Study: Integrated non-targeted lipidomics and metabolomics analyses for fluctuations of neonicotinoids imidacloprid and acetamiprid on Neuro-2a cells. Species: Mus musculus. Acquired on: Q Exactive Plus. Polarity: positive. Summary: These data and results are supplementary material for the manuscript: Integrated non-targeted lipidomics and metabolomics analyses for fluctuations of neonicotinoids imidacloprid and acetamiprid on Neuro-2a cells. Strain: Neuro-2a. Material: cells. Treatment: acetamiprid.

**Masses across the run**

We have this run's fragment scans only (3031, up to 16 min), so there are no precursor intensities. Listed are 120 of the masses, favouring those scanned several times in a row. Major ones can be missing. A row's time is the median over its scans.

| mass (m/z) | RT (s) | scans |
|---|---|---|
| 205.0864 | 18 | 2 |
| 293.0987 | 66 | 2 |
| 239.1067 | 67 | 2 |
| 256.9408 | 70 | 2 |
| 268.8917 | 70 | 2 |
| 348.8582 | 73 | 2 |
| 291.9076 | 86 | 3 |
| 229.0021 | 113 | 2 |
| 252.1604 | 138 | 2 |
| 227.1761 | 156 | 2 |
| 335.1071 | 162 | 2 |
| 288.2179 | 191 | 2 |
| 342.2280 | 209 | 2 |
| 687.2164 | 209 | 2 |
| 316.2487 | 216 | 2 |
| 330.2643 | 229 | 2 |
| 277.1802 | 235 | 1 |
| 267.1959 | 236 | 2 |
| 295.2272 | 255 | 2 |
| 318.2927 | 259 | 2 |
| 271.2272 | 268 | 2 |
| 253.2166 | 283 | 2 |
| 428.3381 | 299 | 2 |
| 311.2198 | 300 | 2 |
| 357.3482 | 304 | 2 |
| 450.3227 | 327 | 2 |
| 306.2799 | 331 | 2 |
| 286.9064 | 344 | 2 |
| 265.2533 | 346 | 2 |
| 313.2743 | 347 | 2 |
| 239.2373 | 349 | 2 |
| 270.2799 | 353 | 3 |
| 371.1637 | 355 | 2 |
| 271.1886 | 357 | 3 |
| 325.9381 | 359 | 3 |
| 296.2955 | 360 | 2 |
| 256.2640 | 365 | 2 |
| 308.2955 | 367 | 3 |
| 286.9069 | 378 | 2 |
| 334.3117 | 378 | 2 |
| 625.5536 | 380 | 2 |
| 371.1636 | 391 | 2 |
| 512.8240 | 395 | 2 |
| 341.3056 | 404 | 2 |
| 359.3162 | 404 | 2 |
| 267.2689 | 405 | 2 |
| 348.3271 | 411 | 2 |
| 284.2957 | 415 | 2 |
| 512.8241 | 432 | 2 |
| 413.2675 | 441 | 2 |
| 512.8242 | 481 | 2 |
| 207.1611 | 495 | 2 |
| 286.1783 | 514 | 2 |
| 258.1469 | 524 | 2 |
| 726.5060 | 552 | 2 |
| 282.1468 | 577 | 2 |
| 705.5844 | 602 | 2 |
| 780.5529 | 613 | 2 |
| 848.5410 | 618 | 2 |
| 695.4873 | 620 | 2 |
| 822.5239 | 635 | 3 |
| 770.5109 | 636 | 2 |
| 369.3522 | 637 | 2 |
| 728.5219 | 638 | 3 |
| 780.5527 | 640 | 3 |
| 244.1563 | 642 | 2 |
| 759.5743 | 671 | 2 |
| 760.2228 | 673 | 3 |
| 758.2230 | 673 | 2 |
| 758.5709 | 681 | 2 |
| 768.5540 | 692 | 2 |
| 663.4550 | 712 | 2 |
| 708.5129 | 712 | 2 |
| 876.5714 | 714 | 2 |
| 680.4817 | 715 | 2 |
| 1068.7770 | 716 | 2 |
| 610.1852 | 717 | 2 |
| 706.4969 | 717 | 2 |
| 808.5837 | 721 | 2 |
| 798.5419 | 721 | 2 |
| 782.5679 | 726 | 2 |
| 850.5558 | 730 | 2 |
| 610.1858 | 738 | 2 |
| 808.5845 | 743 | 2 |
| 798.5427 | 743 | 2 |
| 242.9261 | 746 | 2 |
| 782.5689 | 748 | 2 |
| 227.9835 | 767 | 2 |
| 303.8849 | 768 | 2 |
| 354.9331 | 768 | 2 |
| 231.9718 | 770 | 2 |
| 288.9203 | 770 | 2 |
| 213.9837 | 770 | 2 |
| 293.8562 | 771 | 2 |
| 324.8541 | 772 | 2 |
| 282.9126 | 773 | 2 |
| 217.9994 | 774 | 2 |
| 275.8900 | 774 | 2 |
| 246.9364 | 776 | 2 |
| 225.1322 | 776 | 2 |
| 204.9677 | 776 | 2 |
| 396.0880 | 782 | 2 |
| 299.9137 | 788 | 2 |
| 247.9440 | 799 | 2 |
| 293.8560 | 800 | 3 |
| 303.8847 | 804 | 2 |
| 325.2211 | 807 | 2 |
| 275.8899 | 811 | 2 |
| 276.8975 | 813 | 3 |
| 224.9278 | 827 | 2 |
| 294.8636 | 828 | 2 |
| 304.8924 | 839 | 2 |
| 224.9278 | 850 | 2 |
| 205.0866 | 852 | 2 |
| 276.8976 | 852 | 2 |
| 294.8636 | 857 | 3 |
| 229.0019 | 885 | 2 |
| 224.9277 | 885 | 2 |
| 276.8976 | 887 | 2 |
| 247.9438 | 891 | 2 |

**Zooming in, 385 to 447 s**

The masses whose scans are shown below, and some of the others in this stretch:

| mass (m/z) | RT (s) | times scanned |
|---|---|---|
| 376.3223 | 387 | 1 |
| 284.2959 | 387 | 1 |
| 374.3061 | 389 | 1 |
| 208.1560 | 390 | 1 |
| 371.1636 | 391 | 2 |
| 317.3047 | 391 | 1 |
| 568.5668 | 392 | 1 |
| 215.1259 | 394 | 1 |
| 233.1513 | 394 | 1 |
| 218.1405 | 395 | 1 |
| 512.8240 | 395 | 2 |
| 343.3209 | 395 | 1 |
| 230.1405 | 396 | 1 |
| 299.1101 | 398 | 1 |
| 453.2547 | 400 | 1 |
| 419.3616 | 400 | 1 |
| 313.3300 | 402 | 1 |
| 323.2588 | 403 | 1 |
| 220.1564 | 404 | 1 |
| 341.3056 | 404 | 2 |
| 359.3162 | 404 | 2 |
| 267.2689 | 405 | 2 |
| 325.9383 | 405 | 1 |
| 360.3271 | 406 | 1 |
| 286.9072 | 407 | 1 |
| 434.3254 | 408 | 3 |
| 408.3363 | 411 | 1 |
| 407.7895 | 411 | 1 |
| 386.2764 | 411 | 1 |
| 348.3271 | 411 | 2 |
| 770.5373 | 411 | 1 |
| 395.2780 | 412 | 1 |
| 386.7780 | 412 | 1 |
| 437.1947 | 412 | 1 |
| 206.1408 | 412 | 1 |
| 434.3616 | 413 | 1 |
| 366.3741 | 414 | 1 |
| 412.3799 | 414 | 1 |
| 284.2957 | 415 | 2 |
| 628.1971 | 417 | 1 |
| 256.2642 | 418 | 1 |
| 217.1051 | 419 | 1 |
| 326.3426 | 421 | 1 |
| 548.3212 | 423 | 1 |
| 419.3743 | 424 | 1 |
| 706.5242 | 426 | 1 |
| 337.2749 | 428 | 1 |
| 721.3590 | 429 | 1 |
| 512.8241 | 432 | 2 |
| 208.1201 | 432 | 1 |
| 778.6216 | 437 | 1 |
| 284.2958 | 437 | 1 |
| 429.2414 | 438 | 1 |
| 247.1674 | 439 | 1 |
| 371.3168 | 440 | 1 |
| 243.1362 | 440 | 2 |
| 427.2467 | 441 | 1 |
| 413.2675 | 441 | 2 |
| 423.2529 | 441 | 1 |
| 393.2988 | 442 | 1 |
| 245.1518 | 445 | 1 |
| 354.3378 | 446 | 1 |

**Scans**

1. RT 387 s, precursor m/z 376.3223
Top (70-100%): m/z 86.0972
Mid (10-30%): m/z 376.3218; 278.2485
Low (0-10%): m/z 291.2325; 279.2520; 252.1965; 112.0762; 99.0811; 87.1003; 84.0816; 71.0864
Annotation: Composition C24H42NO2+; not identified further.
Peak formulas, by exact mass: 86.0972 C5H12N+ | 278.2485 C18H32NO+ | 291.2325 C19H31O2+ | 376.3218 C24H42NO2+ (precursor)

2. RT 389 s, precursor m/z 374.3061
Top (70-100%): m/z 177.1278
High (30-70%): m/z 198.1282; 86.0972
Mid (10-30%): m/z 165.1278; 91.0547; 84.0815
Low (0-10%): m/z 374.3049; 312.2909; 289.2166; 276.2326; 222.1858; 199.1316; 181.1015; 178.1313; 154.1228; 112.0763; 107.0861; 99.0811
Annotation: Composition C24H40NO2+; not identified further.
Peak formulas, by exact mass: 84.0815 C5H10N+ | 86.0972 C5H12N+ | 91.0547 C7H7+ | 112.0763 C6H10NO+ | 165.1278 C11H17O+ | 177.1278 C12H17O+ | 198.1282 C14H16N+ | 222.1858 C14H24NO+ | 276.2326 C18H30NO+ | 374.3049 C24H40NO2+ (precursor)

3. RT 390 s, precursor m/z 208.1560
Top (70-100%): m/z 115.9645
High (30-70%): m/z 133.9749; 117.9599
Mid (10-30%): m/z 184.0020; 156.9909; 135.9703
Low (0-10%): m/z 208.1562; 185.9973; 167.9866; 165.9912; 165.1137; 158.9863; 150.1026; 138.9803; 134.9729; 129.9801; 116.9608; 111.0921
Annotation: Ion formula probably C10H18N5+. This spectrum alone may not be enough to confirm it. Much of the strong signal is not assigned to this ion.

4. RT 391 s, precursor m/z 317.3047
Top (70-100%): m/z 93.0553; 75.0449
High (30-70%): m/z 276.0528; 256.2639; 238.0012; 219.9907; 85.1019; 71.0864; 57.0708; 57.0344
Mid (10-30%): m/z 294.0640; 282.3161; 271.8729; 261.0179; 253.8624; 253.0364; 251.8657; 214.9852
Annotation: Likely the lipid MG O-16:0 (C19H40O3, [M+H]+).

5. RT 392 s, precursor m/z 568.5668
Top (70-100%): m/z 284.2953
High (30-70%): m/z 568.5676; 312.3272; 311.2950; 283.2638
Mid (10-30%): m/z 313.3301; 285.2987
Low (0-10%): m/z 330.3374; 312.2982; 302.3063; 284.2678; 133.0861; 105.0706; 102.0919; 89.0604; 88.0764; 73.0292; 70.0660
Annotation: Composition C36H74NO3+; not identified further. Class: Fatty Acyls.
Peak formulas, by exact mass: 283.2638 C18H35O2+ | 284.2953 C18H38NO+ | 311.2950 C20H39O2+ | 312.3272 C20H42NO+ | 568.5676 C36H74NO3+ (precursor)

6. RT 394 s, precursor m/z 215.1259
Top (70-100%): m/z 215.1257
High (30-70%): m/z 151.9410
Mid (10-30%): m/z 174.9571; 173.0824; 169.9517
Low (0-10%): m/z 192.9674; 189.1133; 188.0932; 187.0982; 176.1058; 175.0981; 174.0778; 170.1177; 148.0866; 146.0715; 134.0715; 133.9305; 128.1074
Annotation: By mass alone: 134.0715 C7H8N3+.

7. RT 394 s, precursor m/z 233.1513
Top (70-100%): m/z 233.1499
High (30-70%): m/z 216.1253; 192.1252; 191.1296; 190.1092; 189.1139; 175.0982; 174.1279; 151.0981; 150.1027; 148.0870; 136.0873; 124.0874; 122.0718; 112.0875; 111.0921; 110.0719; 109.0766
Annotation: Tentative formulas, best first: C11H17N6+, score 0.71. If C11H17N6+: assigned product ions: 216.1253 C11H14N5+, 192.1252 C9H14N5+, 191.1296 C10H15N4+, 190.1092 C9H12N5+, 189.1139 C10H13N4+, 175.0982 C9H11N4+, 151.0981 C7H11N4+, 150.1027 C8H12N3+, 148.0870 C8H10N3+, 136.0873 C7H10N3+, 124.0874 C6H10N3+, 122.0718 C6H8N3+, 112.0875 C5H10N3+, 111.0921 C6H11N2+, 110.0719 C5H8N3+, 109.0766 C6H9N2+. Mass differences fit NH3 to 216.1253.

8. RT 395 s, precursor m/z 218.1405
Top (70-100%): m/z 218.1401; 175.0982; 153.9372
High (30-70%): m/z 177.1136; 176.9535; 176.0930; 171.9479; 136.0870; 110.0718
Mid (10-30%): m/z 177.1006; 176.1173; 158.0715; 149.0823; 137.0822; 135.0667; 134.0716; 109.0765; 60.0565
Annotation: Ion formula probably C11H16N5+.
Peak formulas, by exact mass: 109.0765 C6H9N2+ | 110.0718 C5H8N3+ | 134.0716 C7H8N3+ | 135.0667 C6H7N4+ | 136.0870 C7H10N3+ | 137.0822 C6H9N4+ | 149.0823 C7H9N4+ | 158.0715 C9H8N3+ | 175.0982 C9H11N4+ | 176.0930 C8H10N5+ | 218.1401 C11H16N5+ (precursor)

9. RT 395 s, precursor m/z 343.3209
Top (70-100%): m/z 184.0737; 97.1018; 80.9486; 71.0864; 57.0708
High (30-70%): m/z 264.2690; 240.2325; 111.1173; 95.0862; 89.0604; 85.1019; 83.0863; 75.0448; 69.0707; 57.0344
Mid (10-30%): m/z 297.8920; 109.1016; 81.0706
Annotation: By mass alone: 111.1173 C8H15+, 109.1016 C8H13+, 97.1018 C7H13+, 95.0862 C7H11+, 89.0604 C4H9O2+, 85.1019 C6H13+, 83.0863 C6H11+, 81.0706 C6H9+, 75.0448 C3H7O2+, 71.0864 C5H11+, 69.0707 C5H9+, 57.0344 C3H5O+. Commonly read as 89.0604 (polyethylene glycol unit), though other structures fit.

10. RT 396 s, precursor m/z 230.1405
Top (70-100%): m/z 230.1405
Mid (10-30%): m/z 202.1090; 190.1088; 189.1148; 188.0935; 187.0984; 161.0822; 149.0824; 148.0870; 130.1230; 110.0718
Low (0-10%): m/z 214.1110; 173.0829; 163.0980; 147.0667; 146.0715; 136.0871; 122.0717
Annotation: Ion formula probably C12H16N5+.
Peak formulas, by exact mass: 110.0718 C5H8N3+ | 122.0717 C6H8N3+ | 136.0871 C7H10N3+ | 146.0715 C8H8N3+ | 147.0667 C7H7N4+ | 148.0870 C8H10N3+ | 149.0824 C7H9N4+ | 161.0822 C8H9N4+ | 163.0980 C8H11N4+ | 173.0829 C9H9N4+ | 187.0984 C10H11N4+ | 188.0935 C9H10N5+ | 189.1148 C10H13N4+ | 190.1088 C9H12N5+ | 202.1090 C10H12N5+ | 230.1405 C12H16N5+ (precursor)

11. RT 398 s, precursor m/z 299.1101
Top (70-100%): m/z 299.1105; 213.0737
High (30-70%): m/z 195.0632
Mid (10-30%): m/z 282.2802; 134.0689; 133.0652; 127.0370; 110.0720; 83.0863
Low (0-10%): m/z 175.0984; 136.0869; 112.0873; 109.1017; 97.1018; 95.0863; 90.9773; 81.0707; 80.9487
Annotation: C12H20NaO7+; most likely C12H20O7 as [M+Na]+. No structure assigned. This scan alone may not settle the call.
Peak formulas, by exact mass: 81.0707 C6H9+ | 83.0863 C6H11+ | 95.0863 C7H11+ | 97.1018 C7H13+ | 109.1017 C8H13+ | 127.0370 C4H8NaO3+ | 133.0652 C9H9O+ | 195.0632 C8H12NaO4+ | 213.0737 C8H14NaO5+ | 299.1105 C12H20NaO7+ (precursor)

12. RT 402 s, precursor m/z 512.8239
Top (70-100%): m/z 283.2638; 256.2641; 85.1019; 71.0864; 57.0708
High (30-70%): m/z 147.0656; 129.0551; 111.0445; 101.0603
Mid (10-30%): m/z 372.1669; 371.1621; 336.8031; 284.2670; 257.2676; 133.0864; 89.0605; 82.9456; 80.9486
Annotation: By mass alone: 133.0864 C6H13O3+, 129.0551 C6H9O3+, 111.0445 C6H7O2+, 101.0603 C5H9O2+, 89.0605 C4H9O2+, 85.1019 C6H13+, 71.0864 C5H11+, 57.0708 C4H9+. Commonly read as 133.0864 (polyethylene glycol unit), 89.0605 (polyethylene glycol unit), though other structures fit.

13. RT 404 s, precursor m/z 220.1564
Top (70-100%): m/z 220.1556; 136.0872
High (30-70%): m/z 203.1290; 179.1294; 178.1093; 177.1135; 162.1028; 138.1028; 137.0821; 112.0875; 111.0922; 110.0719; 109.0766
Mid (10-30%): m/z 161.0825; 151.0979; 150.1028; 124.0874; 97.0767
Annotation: Ion formula probably C11H18N5+.
Peak formulas, by exact mass: 97.0767 C5H9N2+ | 109.0766 C6H9N2+ | 110.0719 C5H8N3+ | 111.0922 C6H11N2+ | 112.0875 C5H10N3+ | 124.0874 C6H10N3+ | 136.0872 C7H10N3+ | 137.0821 C6H9N4+ | 138.1028 C7H12N3+ | 150.1028 C8H12N3+ | 151.0979 C7H11N4+ | 161.0825 C8H9N4+ | 162.1028 C9H12N3+ | 178.1093 C8H12N5+ | 179.1294 C9H15N4+ | 220.1556 C11H18N5+ (precursor)

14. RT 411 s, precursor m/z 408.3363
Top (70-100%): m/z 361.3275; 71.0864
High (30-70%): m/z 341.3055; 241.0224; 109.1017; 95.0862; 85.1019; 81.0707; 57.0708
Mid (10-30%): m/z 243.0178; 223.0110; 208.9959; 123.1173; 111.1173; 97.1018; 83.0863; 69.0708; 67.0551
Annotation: By mass alone: 123.1173 C9H15+, 111.1173 C8H15+, 109.1017 C8H13+, 97.1018 C7H13+, 95.0862 C7H11+, 85.1019 C6H13+, 83.0863 C6H11+, 81.0707 C6H9+, 71.0864 C5H11+, 69.0708 C5H9+, 67.0551 C5H7+.

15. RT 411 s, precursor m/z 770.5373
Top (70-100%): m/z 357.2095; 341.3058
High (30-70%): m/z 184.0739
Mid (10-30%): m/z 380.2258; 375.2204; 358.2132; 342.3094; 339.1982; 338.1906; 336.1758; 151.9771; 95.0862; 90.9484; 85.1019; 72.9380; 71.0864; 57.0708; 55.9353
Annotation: By mass alone: 95.0862 C7H11+, 85.1019 C6H13+, 71.0864 C5H11+.

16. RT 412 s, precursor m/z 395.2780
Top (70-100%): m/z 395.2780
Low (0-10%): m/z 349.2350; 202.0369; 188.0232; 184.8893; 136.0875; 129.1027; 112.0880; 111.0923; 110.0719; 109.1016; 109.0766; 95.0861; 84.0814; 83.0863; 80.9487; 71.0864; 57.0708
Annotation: By mass alone: 136.0875 C7H10N3+, 129.1027 C6H13N2O+, 111.0923 C6H11N2+, 110.0719 C5H8N3+, 109.1016 C8H13+, 109.0766 C6H9N2+, 95.0861 C7H11+, 84.0814 C5H10N+, 83.0863 C6H11+, 71.0864 C5H11+, 57.0708 C4H9+. Commonly read as 110.0719 (histidine immonium), 84.0814 (lysine or pipecolate immonium), though other structures fit.

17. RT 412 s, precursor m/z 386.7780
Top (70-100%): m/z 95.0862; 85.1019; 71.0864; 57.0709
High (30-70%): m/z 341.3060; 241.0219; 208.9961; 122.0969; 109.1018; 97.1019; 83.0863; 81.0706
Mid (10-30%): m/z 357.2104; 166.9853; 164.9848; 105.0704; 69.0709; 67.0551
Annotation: By mass alone: 122.0969 C8H12N+, 109.1018 C8H13+, 105.0704 C8H9+, 97.1019 C7H13+, 95.0862 C7H11+, 85.1019 C6H13+, 83.0863 C6H11+, 81.0706 C6H9+, 71.0864 C5H11+, 67.0551 C5H7+.

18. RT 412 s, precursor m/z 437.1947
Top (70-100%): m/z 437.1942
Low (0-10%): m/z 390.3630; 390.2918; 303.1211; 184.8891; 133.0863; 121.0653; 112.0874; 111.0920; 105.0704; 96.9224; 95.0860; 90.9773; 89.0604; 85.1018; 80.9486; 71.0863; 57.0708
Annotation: Ion formula probably C24H30NaO6+.
Peak formulas, by exact mass: 57.0708 C4H9+ | 71.0863 C5H11+ | 85.1018 C6H13+ | 95.0860 C7H11+ | 105.0704 C8H9+ | 121.0653 C8H9O+ | 303.1211 C15H20NaO5+ | 437.1942 C24H30NaO6+ (precursor)

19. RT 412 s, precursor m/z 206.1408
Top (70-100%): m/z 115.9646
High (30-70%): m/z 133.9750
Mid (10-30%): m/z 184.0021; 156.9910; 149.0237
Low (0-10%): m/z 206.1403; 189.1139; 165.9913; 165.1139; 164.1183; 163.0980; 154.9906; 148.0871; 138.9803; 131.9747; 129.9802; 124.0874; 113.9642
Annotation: Ion formula probably C10H16N5+. This spectrum alone may not be enough to confirm it. Much of the strong signal is not assigned to this ion.

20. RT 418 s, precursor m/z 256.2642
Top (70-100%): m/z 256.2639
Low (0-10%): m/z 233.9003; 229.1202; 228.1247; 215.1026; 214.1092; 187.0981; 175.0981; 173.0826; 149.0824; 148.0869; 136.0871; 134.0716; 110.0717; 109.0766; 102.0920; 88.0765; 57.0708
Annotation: Ion formula probably C16H34NO+. This scan alone may not settle the call.

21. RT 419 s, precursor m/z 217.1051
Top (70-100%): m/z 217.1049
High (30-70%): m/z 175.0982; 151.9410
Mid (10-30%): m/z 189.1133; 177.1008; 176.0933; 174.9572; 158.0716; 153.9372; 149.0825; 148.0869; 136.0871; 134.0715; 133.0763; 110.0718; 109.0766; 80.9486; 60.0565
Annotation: By mass alone: 136.0871 C7H10N3+, 134.0715 C7H8N3+, 133.0763 C8H9N2+, 110.0718 C5H8N3+, 109.0766 C6H9N2+. Commonly read as 110.0718 (histidine immonium), though other structures fit.

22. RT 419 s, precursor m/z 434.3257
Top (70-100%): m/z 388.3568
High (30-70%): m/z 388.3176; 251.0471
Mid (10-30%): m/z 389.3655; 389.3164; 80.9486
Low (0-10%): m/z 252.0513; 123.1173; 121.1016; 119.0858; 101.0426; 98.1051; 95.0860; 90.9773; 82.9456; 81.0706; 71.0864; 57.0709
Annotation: Ion formula probably C26H44NO4+. This spectrum alone may not be enough to confirm it. Much of the strong signal is not assigned to this ion.

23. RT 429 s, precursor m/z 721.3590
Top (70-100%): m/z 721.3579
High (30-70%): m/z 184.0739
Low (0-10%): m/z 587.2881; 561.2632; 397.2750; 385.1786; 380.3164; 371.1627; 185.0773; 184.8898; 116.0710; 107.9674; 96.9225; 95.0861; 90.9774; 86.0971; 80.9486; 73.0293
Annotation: By mass alone: 116.0710 C5H10NO2+, 86.0971 C5H12N+.

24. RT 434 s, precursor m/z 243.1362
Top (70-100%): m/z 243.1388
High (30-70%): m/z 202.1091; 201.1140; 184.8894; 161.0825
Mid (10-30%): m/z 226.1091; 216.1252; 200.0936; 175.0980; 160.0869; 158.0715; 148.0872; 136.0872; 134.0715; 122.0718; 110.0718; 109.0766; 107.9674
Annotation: Mass differences fit NH3 to 226.1091, HCN to 216.1252. By mass alone: 158.0715 C9H8N3+, 148.0872 C8H10N3+, 136.0872 C7H10N3+, 134.0715 C7H8N3+, 122.0718 C6H8N3+, 110.0718 C5H8N3+, 109.0766 C6H9N2+. Commonly read as 110.0718 (histidine immonium), though other structures fit.

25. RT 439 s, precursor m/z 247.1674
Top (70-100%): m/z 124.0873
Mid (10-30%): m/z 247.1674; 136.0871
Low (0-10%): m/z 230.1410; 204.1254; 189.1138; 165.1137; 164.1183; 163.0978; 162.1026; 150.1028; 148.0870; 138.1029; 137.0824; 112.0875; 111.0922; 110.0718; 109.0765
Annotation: Ion formula probably C12H19N6+. This spectrum alone may not be enough to confirm it.
Peak formulas, by exact mass: 109.0765 C6H9N2+ | 110.0718 C5H8N3+ | 111.0922 C6H11N2+ | 112.0875 C5H10N3+ | 124.0873 C6H10N3+ | 136.0871 C7H10N3+ | 137.0824 C6H9N4+ | 138.1029 C7H12N3+ | 148.0870 C8H10N3+ | 150.1028 C8H12N3+ | 162.1026 C9H12N3+ | 163.0978 C8H11N4+ | 164.1183 C9H14N3+ | 165.1137 C8H13N4+ | 189.1138 C10H13N4+ | 204.1254 C10H14N5+ | 230.1410 C12H16N5+ | 247.1674 C12H19N6+ (precursor)

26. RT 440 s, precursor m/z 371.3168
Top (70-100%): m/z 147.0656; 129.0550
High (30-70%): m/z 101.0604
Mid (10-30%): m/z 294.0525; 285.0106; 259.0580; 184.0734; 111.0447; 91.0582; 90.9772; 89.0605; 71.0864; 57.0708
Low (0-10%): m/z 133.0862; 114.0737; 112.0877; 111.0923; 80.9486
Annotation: [M+H]+ of C22H42O4; probably Di(2-ethylhexyl) adipate, CCCCC(CC)COC(=O)CCCCC(=O)OCC(CC)CCCC or a near isomer. Class: Fatty Acyls.
Structure candidates for C22H42O4 [M+H]+, most likely first: Di(2-ethylhexyl) adipate, CCCCC(CC)COC(=O)CCCCC(=O)OCC(CC)CCCC (50%) | other (50%)
Peak formulas, by exact mass: 57.0708 C4H9+ | 71.0864 C5H11+ | 101.0604 C5H9O2+ | 111.0447 C6H7O2+ | 129.0550 C6H9O3+ | 147.0656 C6H11O4+

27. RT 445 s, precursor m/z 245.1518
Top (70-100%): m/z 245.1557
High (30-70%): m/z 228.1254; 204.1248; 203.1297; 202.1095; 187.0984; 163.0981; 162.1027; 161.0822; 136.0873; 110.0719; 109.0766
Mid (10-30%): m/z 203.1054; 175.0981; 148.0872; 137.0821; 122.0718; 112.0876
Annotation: Tentative formulas, best first: C12H17N6+, score 0.45. Mass differences fit NH3 to 228.1254, C3H6 to 203.1054. By mass alone: 148.0872 C8H10N3+, 136.0873 C7H10N3+, 122.0718 C6H8N3+, 112.0876 C5H10N3+, 110.0719 C5H8N3+, 109.0766 C6H9N2+. Commonly read as 110.0719 (histidine immonium), though other structures fit.

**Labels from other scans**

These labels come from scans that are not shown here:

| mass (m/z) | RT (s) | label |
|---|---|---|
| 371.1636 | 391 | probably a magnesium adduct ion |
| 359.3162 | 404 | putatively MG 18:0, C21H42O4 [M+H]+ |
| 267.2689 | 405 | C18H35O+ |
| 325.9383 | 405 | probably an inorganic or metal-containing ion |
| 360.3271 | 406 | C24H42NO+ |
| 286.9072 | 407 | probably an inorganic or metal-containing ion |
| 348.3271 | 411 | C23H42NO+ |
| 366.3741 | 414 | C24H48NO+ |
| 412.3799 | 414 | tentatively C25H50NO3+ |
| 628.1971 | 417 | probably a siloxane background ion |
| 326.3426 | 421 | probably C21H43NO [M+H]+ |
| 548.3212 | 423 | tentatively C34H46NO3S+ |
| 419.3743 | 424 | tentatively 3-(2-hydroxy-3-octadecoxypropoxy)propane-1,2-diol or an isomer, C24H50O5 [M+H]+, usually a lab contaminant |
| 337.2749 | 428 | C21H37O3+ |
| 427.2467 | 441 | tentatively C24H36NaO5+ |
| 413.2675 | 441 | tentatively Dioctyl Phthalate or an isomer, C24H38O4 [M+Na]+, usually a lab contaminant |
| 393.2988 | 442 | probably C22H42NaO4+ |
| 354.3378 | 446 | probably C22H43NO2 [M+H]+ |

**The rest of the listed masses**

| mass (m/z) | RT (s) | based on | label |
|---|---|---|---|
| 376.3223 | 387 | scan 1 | C24H42NO2+ |
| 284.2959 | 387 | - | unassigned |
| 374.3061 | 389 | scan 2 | C24H40NO2+ |
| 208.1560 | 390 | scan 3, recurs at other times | tentatively C10H18N5+ (the spectrum may be mixed) (perhaps background, or a peak's tail) |
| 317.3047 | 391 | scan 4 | likely MG O-16:0, C19H40O3 [M+H]+ |
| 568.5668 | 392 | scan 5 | C36H74NO3+ |
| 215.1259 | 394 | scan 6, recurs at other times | unassigned (perhaps background, or a peak's tail) |
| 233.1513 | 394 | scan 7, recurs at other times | unassigned (perhaps background, or a peak's tail) |
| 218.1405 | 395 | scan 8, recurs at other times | tentatively C11H16N5+ (perhaps background, or a peak's tail) |
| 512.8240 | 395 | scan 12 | unassigned |
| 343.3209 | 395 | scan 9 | unassigned |
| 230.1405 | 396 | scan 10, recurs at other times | tentatively C12H16N5+ (perhaps background, or a peak's tail) |
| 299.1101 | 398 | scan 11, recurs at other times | probably C12H20O7 [M+Na]+ (perhaps background, or a peak's tail) |
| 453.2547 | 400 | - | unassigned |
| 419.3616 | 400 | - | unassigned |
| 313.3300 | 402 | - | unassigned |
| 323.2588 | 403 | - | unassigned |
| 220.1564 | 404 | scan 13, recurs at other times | tentatively C11H18N5+ (perhaps background, or a peak's tail) |
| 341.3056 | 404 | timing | probably [M+H-H2O]+ of the molecule that gives 359.3162 (putatively MG 18:0) |
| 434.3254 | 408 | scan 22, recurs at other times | tentatively C26H44NO4+ (the spectrum may be mixed) (perhaps background, or a peak's tail) |
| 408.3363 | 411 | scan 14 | unassigned |
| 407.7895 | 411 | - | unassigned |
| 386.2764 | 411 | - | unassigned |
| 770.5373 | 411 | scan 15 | unassigned |
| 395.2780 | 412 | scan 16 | unassigned |
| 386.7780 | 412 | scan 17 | unassigned |
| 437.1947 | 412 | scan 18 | tentatively C24H30NaO6+ |
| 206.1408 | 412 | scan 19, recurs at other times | tentatively C10H16N5+ (the spectrum may be mixed) (perhaps background, or a peak's tail) |
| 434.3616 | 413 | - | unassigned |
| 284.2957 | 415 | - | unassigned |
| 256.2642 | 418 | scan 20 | tentatively C16H34NO+ |
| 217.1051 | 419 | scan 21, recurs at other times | unassigned (perhaps background, or a peak's tail) |
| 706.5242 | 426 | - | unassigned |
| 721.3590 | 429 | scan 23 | unassigned |
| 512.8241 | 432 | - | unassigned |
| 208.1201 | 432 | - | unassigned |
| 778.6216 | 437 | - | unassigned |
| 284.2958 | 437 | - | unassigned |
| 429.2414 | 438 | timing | probably [M+K]+ of the molecule that gives 413.2675 (tentatively Dioctyl Phthalate or an isomer), usually a lab contaminant |
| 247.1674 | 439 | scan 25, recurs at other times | tentatively C12H19N6+ (perhaps background, or a peak's tail) |
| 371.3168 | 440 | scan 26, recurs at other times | likely Di(2-ethylhexyl) adipate or an isomer, C22H42O4 [M+H]+, usually a lab contaminant (perhaps background, or a peak's tail) |
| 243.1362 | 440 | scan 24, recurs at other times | unassigned (perhaps background, or a peak's tail) |
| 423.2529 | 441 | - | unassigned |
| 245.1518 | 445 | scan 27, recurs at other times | unassigned (perhaps background, or a peak's tail) |

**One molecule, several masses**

- At 404 s, 2 masses probably come from one molecule, putatively MG 18:0 (C21H42O4): 359.3162 [M+H]+ and 341.3056 [M+H-H2O]+.
- At 441 s, 2 masses probably come from one molecule, tentatively Dioctyl Phthalate or an isomer (C24H38O4), usually a lab contaminant: 413.2675 [M+Na]+ and 429.2414 [M+K]+.